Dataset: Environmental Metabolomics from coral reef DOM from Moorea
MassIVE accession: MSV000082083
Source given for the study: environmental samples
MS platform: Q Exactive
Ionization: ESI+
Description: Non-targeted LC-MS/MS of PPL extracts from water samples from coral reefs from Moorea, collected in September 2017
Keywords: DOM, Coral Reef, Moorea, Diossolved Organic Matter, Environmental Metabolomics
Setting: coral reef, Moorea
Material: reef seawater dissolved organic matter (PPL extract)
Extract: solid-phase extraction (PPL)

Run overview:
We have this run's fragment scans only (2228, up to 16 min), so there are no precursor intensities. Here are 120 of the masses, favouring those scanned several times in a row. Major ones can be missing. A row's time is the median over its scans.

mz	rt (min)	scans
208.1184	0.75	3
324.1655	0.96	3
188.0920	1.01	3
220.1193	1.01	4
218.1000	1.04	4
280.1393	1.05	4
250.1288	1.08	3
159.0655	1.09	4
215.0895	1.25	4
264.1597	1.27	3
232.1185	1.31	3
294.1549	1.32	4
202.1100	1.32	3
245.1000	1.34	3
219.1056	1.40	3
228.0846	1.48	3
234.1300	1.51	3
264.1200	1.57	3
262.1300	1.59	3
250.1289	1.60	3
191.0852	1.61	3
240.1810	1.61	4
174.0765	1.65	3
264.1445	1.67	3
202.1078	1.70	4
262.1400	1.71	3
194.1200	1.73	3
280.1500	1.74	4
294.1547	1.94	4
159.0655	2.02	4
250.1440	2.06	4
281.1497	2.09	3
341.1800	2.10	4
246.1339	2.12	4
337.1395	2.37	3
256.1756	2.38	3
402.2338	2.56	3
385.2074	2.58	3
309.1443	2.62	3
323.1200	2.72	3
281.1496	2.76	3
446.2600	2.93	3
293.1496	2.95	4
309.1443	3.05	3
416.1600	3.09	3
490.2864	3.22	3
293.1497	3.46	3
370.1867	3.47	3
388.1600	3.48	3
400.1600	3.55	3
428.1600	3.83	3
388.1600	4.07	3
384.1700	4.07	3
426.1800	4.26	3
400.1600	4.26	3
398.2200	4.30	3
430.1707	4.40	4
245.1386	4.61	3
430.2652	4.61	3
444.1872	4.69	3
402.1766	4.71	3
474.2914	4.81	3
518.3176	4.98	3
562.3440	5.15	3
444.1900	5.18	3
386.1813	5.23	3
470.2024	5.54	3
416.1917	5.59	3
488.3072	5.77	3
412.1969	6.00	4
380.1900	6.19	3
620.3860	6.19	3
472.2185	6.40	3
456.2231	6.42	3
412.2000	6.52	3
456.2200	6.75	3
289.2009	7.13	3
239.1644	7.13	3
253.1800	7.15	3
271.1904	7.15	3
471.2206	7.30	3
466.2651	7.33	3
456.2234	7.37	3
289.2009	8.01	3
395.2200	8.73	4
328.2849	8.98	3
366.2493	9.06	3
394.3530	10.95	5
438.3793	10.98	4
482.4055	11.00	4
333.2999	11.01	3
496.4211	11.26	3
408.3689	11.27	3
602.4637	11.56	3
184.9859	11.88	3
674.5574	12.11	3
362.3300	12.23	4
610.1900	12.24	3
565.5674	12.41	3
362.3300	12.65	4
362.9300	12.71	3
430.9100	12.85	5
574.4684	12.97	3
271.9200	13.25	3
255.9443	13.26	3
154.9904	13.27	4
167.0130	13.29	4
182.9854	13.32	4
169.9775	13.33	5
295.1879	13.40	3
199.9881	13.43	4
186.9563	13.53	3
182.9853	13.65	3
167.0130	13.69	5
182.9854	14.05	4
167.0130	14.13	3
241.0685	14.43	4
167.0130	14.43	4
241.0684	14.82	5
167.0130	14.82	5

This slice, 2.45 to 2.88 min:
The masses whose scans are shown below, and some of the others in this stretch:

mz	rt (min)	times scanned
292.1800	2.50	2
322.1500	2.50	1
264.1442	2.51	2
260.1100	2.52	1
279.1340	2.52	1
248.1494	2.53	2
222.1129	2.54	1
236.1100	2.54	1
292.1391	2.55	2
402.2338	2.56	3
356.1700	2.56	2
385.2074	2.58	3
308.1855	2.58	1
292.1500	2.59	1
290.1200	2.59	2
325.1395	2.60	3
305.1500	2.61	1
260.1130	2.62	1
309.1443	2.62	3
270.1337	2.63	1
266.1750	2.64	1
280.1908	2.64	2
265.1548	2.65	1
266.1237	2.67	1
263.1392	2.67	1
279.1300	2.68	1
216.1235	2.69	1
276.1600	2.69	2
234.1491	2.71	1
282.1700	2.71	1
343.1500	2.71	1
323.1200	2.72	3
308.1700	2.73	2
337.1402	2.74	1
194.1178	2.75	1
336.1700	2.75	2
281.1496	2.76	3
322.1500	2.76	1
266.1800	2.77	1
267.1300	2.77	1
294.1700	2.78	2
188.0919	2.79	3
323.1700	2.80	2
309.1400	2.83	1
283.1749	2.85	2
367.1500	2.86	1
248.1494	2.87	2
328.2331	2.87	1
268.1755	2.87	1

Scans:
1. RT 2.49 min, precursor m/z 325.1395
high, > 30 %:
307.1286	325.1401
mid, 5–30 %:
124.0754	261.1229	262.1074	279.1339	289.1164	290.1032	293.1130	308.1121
Composition C15H21N2O6+; not identified further. (p = 0.99).
Fragment ions:
  m/z 124.0754 C7H10NO+
  m/z 261.1229 C14H17N2O3+ (CH2O2 + H2O lost)
  m/z 262.1074 C14H16NO4+ (CH5NO2 lost)
  m/z 279.1339 C14H19N2O4+ (CH2O2 lost)
  m/z 290.1032 C15H16NO5+ (H2O + NH3 lost)
  m/z 293.1130 C14H17N2O5+ (CH4O lost)
  m/z 307.1286 C15H19N2O5+ (H2O lost)
  m/z 308.1121 C15H18NO6+ (NH3 lost)
  m/z 325.1401 C15H21N2O6+ precursor

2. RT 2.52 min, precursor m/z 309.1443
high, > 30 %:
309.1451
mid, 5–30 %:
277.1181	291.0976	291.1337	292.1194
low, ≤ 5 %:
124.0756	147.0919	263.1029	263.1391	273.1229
Composition C15H21N2O5+; not identified further. (p = 0.99).
Fragment ions:
  m/z 124.0756 C7H10NO+ (C8H11NO4 lost)
  m/z 147.0919 C9H11N2+ (C6H10O5 lost)
  m/z 263.1029 C13H15N2O4+ (C2H6O lost)
  m/z 263.1391 C14H19N2O3+ (CH2O2 lost)
  m/z 273.1229 C15H17N2O3+ (2 H2O lost)
  m/z 277.1181 C14H17N2O4+ (CH4O lost)
  m/z 291.1337 C15H19N2O4+ (H2O lost)
  m/z 309.1451 C15H21N2O5+ precursor

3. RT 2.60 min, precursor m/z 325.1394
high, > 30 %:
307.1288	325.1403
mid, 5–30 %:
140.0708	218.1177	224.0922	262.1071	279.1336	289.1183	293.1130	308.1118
Composition C15H21N2O6+; not identified further. (p = 0.99).
Fragment ions:
  m/z 140.0708 C7H10NO2+ (C8H11NO4 lost)
  m/z 218.1177 C13H16NO2+ (C2H5NO4 lost)
  m/z 224.0922 C11H14NO4+ (C4H7NO2 lost)
  m/z 262.1071 C14H16NO4+ (CH5NO2 lost)
  m/z 279.1336 C14H19N2O4+ (CH2O2 lost)
  m/z 289.1183 C15H17N2O4+ (2 H2O lost)
  m/z 293.1130 C14H17N2O5+ (CH4O lost)
  m/z 307.1288 C15H19N2O5+ (H2O lost)
  m/z 325.1403 C15H21N2O6+ precursor

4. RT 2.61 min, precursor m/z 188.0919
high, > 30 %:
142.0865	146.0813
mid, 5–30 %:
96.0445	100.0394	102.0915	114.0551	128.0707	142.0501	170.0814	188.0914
Composition C8H14NO4+; not identified further. (p = 1.00).
Fragment ions:
  m/z 96.0445 C5H6NO+ (C3H8O3 lost)
  m/z 100.0394 C4H6NO2+ (C4H8O2 lost)
  m/z 102.0915 C5H12NO+ (C3H2O3 lost)
  m/z 114.0551 C5H8NO2+ (C3H6O2 lost)
  m/z 128.0707 C6H10NO2+ (C2H4O2 lost)
  m/z 142.0501 C6H8NO3+ (C2H6O lost)
  m/z 142.0865 C7H12NO2+ (CH2O2 lost)
  m/z 146.0813 C6H12NO3+ (C2H2O lost)
  m/z 170.0814 C8H12NO3+ (H2O lost)
  m/z 188.0914 C8H14NO4+ precursor

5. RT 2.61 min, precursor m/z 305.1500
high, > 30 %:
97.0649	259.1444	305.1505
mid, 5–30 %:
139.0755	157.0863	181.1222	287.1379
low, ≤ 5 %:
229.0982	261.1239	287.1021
Composition C16H21N2O4+; not identified further. (p = 0.99).
Fragment ions:
  m/z 97.0649 C6H9O+
  m/z 139.0755 C8H11O2+ (C8H10N2O2 lost)
  m/z 157.0863 C8H13O3+ (C8H8N2O lost)
  m/z 181.1222 C11H17O2+ (C5H4N2O2 lost)
  m/z 229.0982 C13H13N2O2+ (C3H8O2 lost)
  m/z 259.1444 C15H19N2O2+ (CH2O2 lost)
  m/z 261.1239 C14H17N2O3+ (C2H4O lost)
  m/z 305.1505 C16H21N2O4+ precursor

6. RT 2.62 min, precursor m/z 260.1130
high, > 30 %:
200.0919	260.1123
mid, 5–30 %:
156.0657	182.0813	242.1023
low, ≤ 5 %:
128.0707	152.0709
Composition C11H18NO6+; not identified further. (p = 0.99).
Fragment ions:
  m/z 156.0657 C7H10NO3+ (C4H8O3 lost)
  m/z 182.0813 C9H12NO3+ (C2H6O3 lost)
  m/z 200.0919 C9H14NO4+ (C2H4O2 lost)
  m/z 242.1023 C11H16NO5+ (H2O lost)
  m/z 260.1123 C11H18NO6+ precursor

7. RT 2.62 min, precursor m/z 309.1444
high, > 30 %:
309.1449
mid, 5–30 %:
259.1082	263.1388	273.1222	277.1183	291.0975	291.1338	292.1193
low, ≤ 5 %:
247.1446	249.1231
Composition C15H21N2O5+; not identified further. (p = 1.00).
Fragment ions:
  m/z 247.1446 C14H19N2O2+ (CH2O3 lost)
  m/z 249.1231 C13H17N2O3+ (C2H4O2 lost)
  m/z 259.1082 C14H15N2O3+
  m/z 263.1388 C14H19N2O3+ (CH2O2 lost)
  m/z 277.1183 C14H17N2O4+ (CH4O lost)
  m/z 291.1338 C15H19N2O4+ (H2O lost)
  m/z 292.1193 C15H18NO5+ (NH3 lost)
  m/z 309.1449 C15H21N2O5+ precursor

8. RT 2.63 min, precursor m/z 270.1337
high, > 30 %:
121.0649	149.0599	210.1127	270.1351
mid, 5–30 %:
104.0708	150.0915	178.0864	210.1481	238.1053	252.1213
Likely formula C13H19NO5 ([M+H]+, ion C13H20NO5+). (p = 0.96). Likely class: Carboxylic acids and derivatives.
Fragment ions:
  m/z 104.0708 C4H10NO2+ (C9H10O3 lost)
  m/z 121.0649 C8H9O+ (C5H11NO4 lost)
  m/z 149.0599 C9H9O2+ (C4H11NO3 lost)
  m/z 150.0915 C9H12NO+ (C4H8O4 lost)
  m/z 178.0864 C10H12NO2+ (C3H8O3 lost)
  m/z 210.1127 C11H16NO3+ (C2H4O2 lost)
  m/z 270.1351 C13H20NO5+ precursor
Possible structures for C13H19NO5 [M+H]+ (probability):
  COC(=O)C(NCC(O)C(O)CO)c1ccccc1 (in silico): 0.14
  O=C(O)C(Cc1ccccc1)NCC(O)C(O)CO: 0.04
  not listed: 0.82

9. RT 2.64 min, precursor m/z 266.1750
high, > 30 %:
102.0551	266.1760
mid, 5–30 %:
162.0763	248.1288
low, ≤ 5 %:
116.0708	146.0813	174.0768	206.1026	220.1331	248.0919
Ion formula probably C15H24NO3+. (p = 0.72).
Fragment ions:
  m/z 102.0551 C4H8NO2+ (C11H16O lost)
  m/z 116.0708 C5H10NO2+ (C10H14O lost)
  m/z 146.0813 C6H12NO3+ (C9H12 lost)
  m/z 220.1331 C13H18NO2+ (C2H6O lost)
  m/z 266.1760 C15H24NO3+ precursor

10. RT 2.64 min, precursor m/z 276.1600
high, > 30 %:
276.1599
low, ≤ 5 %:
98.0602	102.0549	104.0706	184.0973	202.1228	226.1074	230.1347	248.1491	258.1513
Composition C16H22NO3+; not identified further. (p = 0.98).
Fragment ions:
  m/z 98.0602 C5H8NO+ (C11H14O2 lost)
  m/z 102.0549 C4H8NO2+ (C12H14O lost)
  m/z 104.0706 C4H10NO2+ (C12H12O lost)
  m/z 184.0973 C9H14NO3+ (C7H8 lost)
  m/z 202.1228 C13H16NO+ (C3H6O2 lost)
  m/z 276.1599 C16H22NO3+ precursor

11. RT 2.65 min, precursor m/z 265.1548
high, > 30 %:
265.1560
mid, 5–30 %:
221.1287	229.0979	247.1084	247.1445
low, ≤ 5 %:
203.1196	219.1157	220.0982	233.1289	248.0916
Composition C14H21N2O3+; not identified further. (p = 0.99).
Fragment ions:
  m/z 221.1287 C12H17N2O2+ (C2H4O lost)
  m/z 233.1289 C13H17N2O2+ (CH4O lost)
  m/z 247.1445 C14H19N2O2+ (H2O lost)
  m/z 265.1560 C14H21N2O3+ precursor

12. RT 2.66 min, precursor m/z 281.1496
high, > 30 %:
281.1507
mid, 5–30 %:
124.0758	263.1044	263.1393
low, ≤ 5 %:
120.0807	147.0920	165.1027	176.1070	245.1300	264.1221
Composition C14H21N2O4+; not identified further. (p = 0.95).
Fragment ions:
  m/z 120.0807 C8H10N+ (C6H11NO4 lost)
  m/z 124.0758 C7H10NO+ (C7H11NO3 lost)
  m/z 147.0920 C9H11N2+ (C5H10O4 lost)
  m/z 165.1027 C9H13N2O+ (C5H8O3 lost)
  m/z 176.1070 C11H14NO+ (C3H7NO3 lost)
  m/z 263.1393 C14H19N2O3+ (H2O lost)
  m/z 281.1507 C14H21N2O4+ precursor

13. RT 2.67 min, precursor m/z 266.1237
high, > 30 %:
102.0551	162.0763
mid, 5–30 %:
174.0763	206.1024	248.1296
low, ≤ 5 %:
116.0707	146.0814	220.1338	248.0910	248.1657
Likely formula C10H19NO7 ([M+H]+, ion C10H20NO7+). (p = 0.92). Likely class: Carboxylic acids and derivatives.
Fragment ions:
  m/z 102.0551 C4H8NO2+ (C6H12O5 lost)
  m/z 116.0707 C5H10NO2+ (C5H10O5 lost)
  m/z 146.0814 C6H12NO3+ (C4H8O4 lost)
  m/z 162.0763 C6H12NO4+ (C4H8O3 lost)
  m/z 174.0763 C7H12NO4+ (C3H8O3 lost)
  m/z 206.1024 C8H16NO5+ (C2H4O2 lost)
Possible structures for C10H19NO7 [M+H]+ (probability):
  O=C(O)CCCC(NCC(O)C(O)CO)C(=O)O: 0.16
  CC(=O)OC(C)C(NCC(O)C(O)CO)C(=O)O: 0.05
  not listed: 0.79

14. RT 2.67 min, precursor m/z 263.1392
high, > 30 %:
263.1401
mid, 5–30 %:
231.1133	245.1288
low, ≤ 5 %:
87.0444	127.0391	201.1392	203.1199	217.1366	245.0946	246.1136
Composition C14H19N2O3+; not identified further. (p = 0.98).
Fragment ions:
  m/z 87.0444 C4H7O2+ (C10H12N2O lost)
  m/z 127.0391 C6H7O3+ (C8H12N2 lost)
  m/z 201.1392 C13H17N2+ (CH2O3 lost)
  m/z 231.1133 C13H15N2O2+ (CH4O lost)
  m/z 245.1288 C14H17N2O2+ (H2O lost)
  m/z 246.1136 C14H16NO3+ (NH3 lost)
  m/z 263.1401 C14H19N2O3+ precursor

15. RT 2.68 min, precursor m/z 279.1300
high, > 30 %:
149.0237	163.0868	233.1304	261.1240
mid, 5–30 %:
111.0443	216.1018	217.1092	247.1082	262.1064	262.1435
Low-mass fragments fit 111.0443 C6H7O2+.

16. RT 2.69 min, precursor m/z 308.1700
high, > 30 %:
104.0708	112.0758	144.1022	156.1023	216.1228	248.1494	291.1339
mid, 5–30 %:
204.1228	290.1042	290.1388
Ion formula probably C13H26NO7+. This scan alone may not settle the call. (p = 0.67).
Fragment ions:
  m/z 104.0708 C4H10NO2+
  m/z 112.0758 C6H10NO+ (C7H16O6 lost)
  m/z 144.1022 C7H14NO2+ (C6H12O5 lost)
  m/z 156.1023 C8H14NO2+ (C5H12O5 lost)
  m/z 204.1228 C9H18NO4+ (C4H8O3 lost)
  m/z 216.1228 C10H18NO4+ (C3H8O3 lost)
  m/z 248.1494 C11H22NO5+ (C2H4O2 lost)

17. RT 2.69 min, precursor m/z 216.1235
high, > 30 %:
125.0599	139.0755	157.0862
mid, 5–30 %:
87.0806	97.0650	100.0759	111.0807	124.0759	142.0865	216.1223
Composition C10H18NO4+; not identified further. (p = 1.00).
Fragment ions:
  m/z 87.0806 C5H11O+ (C5H7NO3 lost)
  m/z 97.0650 C6H9O+ (C4H9NO3 lost)
  m/z 100.0759 C5H10NO+ (C5H8O3 lost)
  m/z 111.0807 C7H11O+ (C3H7NO3 lost)
  m/z 124.0759 C7H10NO+ (C3H8O3 lost)
  m/z 125.0599 C7H9O2+ (C3H9NO2 lost)
  m/z 139.0755 C8H11O2+ (C2H7NO2 lost)
  m/z 142.0865 C7H12NO2+ (C3H6O2 lost)
  m/z 157.0862 C8H13O3+ (C2H5NO lost)
  m/z 216.1223 C10H18NO4+ precursor

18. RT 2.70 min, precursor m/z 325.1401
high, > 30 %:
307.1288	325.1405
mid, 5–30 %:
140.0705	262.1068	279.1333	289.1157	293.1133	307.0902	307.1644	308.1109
Composition C15H21N2O6+; not identified further. (p = 0.99).
Fragment ions:
  m/z 140.0705 C7H10NO2+ (C8H11NO4 lost)
  m/z 262.1068 C14H16NO4+ (CH5NO2 lost)
  m/z 279.1333 C14H19N2O4+ (CH2O2 lost)
  m/z 293.1133 C14H17N2O5+ (CH4O lost)
  m/z 307.1288 C15H19N2O5+ (H2O lost)
  m/z 325.1405 C15H21N2O6+ precursor

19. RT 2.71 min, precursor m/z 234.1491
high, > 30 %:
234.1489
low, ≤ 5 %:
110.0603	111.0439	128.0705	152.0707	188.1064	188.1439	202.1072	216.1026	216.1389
Composition C14H20NO2+; not identified further. (p = 0.99).
Fragment ions:
  m/z 110.0603 C6H8NO+ (C8H12O lost)
  m/z 111.0439 C6H7O2+ (C8H13N lost)
  m/z 128.0705 C6H10NO2+ (C8H10 lost)
  m/z 152.0707 C8H10NO2+ (C6H10 lost)
  m/z 188.1064 C12H14NO+ (C2H6O lost)
  m/z 188.1439 C13H18N+ (CH2O2 lost)
  m/z 216.1389 C14H18NO+ (H2O lost)
  m/z 234.1489 C14H20NO2+ precursor

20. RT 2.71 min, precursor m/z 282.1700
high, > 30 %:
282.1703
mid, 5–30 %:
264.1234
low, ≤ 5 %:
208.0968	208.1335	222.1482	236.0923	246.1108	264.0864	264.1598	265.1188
Likely formula C15H23NO4 ([M+H]+, ion C15H24NO4+).

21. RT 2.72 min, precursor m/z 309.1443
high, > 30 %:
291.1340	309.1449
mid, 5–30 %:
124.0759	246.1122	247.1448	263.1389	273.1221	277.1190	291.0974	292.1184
Composition C15H21N2O5+; not identified further. (p = 0.99).
Fragment ions:
  m/z 124.0759 C7H10NO+ (C8H11NO4 lost)
  m/z 246.1122 C14H16NO3+ (CH5NO2 lost)
  m/z 247.1448 C14H19N2O2+ (CH2O3 lost)
  m/z 263.1389 C14H19N2O3+ (CH2O2 lost)
  m/z 277.1190 C14H17N2O4+ (CH4O lost)
  m/z 291.1340 C15H19N2O4+ (H2O lost)
  m/z 292.1184 C15H18NO5+ (NH3 lost)
  m/z 309.1449 C15H21N2O5+ precursor

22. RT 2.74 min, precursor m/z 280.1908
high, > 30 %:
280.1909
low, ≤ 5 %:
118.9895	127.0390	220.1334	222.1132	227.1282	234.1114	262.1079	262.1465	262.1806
Ion formula probably C16H26NO3+.

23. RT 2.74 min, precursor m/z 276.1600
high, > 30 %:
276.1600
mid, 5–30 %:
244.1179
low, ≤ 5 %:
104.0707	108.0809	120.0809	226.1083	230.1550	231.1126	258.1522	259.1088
Ion formula probably C16H22NO3+.

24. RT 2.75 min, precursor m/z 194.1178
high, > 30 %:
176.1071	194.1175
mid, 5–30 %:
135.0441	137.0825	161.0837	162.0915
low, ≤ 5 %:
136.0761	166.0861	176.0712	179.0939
Likely formula C11H15NO2 ([M+H]+, ion C11H16NO2+). (p = 0.84).
Fragment ions:
  m/z 135.0441 C8H7O2+ (C3H9N lost)
  m/z 136.0761 C8H10NO+ (C3H6O lost)
  m/z 161.0837 C10H11NO+•
  m/z 162.0915 C10H12NO+ (CH4O lost)
  m/z 166.0861 C9H12NO2+ (C2H4 lost)
  m/z 176.1071 C11H14NO+ (H2O lost)
  m/z 194.1175 C11H16NO2+ precursor

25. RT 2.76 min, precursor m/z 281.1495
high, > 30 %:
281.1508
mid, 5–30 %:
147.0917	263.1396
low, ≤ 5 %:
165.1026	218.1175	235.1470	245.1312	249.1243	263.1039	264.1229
Composition C14H21N2O4+; not identified further. (p = 0.91).
Fragment ions:
  m/z 147.0917 C9H11N2+ (C5H10O4 lost)
  m/z 165.1026 C9H13N2O+ (C5H8O3 lost)
  m/z 218.1175 C13H16NO2+ (CH5NO2 lost)
  m/z 249.1243 C13H17N2O3+ (CH4O lost)
  m/z 263.1396 C14H19N2O3+ (H2O lost)
  m/z 264.1229 C14H18NO4+ (NH3 lost)
  m/z 281.1508 C14H21N2O4+ precursor

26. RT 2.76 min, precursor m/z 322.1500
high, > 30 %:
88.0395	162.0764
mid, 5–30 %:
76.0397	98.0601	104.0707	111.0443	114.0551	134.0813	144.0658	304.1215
Likely formula C13H23NO8 ([M+H]+, ion C13H24NO8+). (p = 0.95).
Fragment ions:
  m/z 76.0397 C2H6NO2+
  m/z 88.0395 C3H6NO2+
  m/z 98.0601 C5H8NO+
  m/z 104.0707 C4H10NO2+
  m/z 111.0443 C6H7O2+
  m/z 114.0551 C5H8NO2+
  m/z 134.0813 C5H12NO3+ (C8H12O5 lost)
  m/z 144.0658 C6H10NO3+ (C7H14O5 lost)
  m/z 162.0764 C6H12NO4+ (C7H12O4 lost)

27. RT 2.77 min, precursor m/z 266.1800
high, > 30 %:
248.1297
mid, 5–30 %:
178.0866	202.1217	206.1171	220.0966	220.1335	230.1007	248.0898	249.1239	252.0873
No confident match or formula.

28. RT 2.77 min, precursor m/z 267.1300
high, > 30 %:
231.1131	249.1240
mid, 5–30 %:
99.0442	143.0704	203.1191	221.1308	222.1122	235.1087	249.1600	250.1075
Low-mass fragments fit 143.0704 C7H11O3+, 99.0442 C5H7O2+.

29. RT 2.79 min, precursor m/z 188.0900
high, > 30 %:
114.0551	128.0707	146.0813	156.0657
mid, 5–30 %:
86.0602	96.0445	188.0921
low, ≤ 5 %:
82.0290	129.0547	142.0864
Likely formula C8H13NO4 ([M+H]+, ion C8H14NO4+). (p = 0.90).
Fragment ions:
  m/z 82.0290 C4H4NO+ (C4H10O3 lost)
  m/z 86.0602 C4H8NO+ (C4H6O3 lost)
  m/z 96.0445 C5H6NO+ (C3H8O3 lost)
  m/z 114.0551 C5H8NO2+ (C3H6O2 lost)
  m/z 128.0707 C6H10NO2+ (C2H4O2 lost)
  m/z 146.0813 C6H12NO3+ (C2H2O lost)
  m/z 156.0657 C7H10NO3+ (CH4O lost)
  m/z 188.0921 C8H14NO4+ precursor

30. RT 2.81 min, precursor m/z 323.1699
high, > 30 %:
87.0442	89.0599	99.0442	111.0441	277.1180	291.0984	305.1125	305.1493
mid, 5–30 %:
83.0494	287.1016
Low-mass fragments fit 111.0441 C6H7O2+, 99.0442 C5H7O2+, 89.0599 C4H9O2+, 87.0442 C4H7O2+, 83.0494 C5H7O+.

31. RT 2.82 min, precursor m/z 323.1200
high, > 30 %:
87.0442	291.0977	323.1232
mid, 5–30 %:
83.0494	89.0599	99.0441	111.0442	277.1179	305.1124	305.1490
Low-mass fragments fit 111.0442 C6H7O2+, 99.0441 C5H7O2+, 89.0599 C4H9O2+, 87.0442 C4H7O2+, 83.0494 C5H7O+.

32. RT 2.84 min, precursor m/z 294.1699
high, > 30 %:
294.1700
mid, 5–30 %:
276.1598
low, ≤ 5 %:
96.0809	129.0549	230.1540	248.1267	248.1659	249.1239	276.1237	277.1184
Composition C16H24NO4+; not identified further. (p = 0.97).
Fragment ions:
  m/z 96.0809 C6H10N+ (C10H14O4 lost)
  m/z 129.0549 C6H9O3+ (C10H15NO lost)
  m/z 230.1540 C15H20NO+ (CH2O2 + H2O lost)
  m/z 276.1598 C16H22NO3+ (H2O lost)
  m/z 294.1700 C16H24NO4+ precursor

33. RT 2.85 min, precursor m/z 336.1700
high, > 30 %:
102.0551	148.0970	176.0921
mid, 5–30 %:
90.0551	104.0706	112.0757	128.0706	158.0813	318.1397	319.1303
Low-mass fragments fit 158.0813 C7H12NO3+, 148.0970 C6H14NO3+, 128.0706 C6H10NO2+, 112.0757 C6H10NO+, 104.0706 C4H10NO2+, 102.0551 C4H8NO2+, 90.0551 C3H8NO2+.

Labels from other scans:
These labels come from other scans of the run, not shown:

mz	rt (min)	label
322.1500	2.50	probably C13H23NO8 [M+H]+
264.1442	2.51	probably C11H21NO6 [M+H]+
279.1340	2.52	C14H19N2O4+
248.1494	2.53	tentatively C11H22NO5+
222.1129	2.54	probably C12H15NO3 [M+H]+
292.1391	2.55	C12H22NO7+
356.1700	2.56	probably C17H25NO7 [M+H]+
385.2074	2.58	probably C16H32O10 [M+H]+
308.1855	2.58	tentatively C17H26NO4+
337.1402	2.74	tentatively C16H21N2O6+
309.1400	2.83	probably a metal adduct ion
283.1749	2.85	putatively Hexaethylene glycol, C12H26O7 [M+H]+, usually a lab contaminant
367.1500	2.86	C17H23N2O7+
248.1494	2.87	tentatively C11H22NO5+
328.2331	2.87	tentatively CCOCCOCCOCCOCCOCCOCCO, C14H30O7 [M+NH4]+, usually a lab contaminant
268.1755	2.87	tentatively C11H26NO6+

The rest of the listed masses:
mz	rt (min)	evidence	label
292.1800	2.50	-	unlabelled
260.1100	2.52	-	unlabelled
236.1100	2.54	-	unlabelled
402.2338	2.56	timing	probably [M+NH4]+ of the molecule that gives 385.2074 (C16H32O10)
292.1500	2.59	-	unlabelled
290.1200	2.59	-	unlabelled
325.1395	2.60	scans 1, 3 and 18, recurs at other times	C15H21N2O6+ (perhaps background, or a peak's tail)
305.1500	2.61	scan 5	C16H21N2O4+
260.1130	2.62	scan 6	C11H18NO6+
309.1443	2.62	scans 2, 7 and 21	C15H21N2O5+
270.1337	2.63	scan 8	probably C13H19NO5 [M+H]+
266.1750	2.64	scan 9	tentatively C15H24NO3+
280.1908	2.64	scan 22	tentatively C16H26NO3+
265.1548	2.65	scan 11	C14H21N2O3+
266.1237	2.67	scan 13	probably C10H19NO7 [M+H]+
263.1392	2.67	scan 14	C14H19N2O3+
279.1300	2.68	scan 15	unlabelled
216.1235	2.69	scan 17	C10H18NO4+
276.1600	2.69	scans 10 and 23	C16H22NO3+
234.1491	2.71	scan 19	C14H20NO2+
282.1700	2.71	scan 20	probably C15H23NO4 [M+H]+
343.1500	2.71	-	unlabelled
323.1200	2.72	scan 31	unlabelled
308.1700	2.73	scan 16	tentatively C13H26NO7+
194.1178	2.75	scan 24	probably C11H15NO2 [M+H]+
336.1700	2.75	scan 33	unlabelled
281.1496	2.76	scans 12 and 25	C14H21N2O4+
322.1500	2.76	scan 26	probably C13H23NO8 [M+H]+
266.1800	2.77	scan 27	unlabelled
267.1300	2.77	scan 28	unlabelled
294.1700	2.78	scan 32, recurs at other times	C16H24NO4+ (perhaps background, or a peak's tail)
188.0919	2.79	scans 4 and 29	probably C8H13NO4 [M+H]+
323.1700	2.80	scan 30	unlabelled

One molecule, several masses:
- At 2.58 min, 2 masses probably come from one molecule, C16H32O10: 385.2074 [M+H]+ and 402.2338 [M+NH4]+.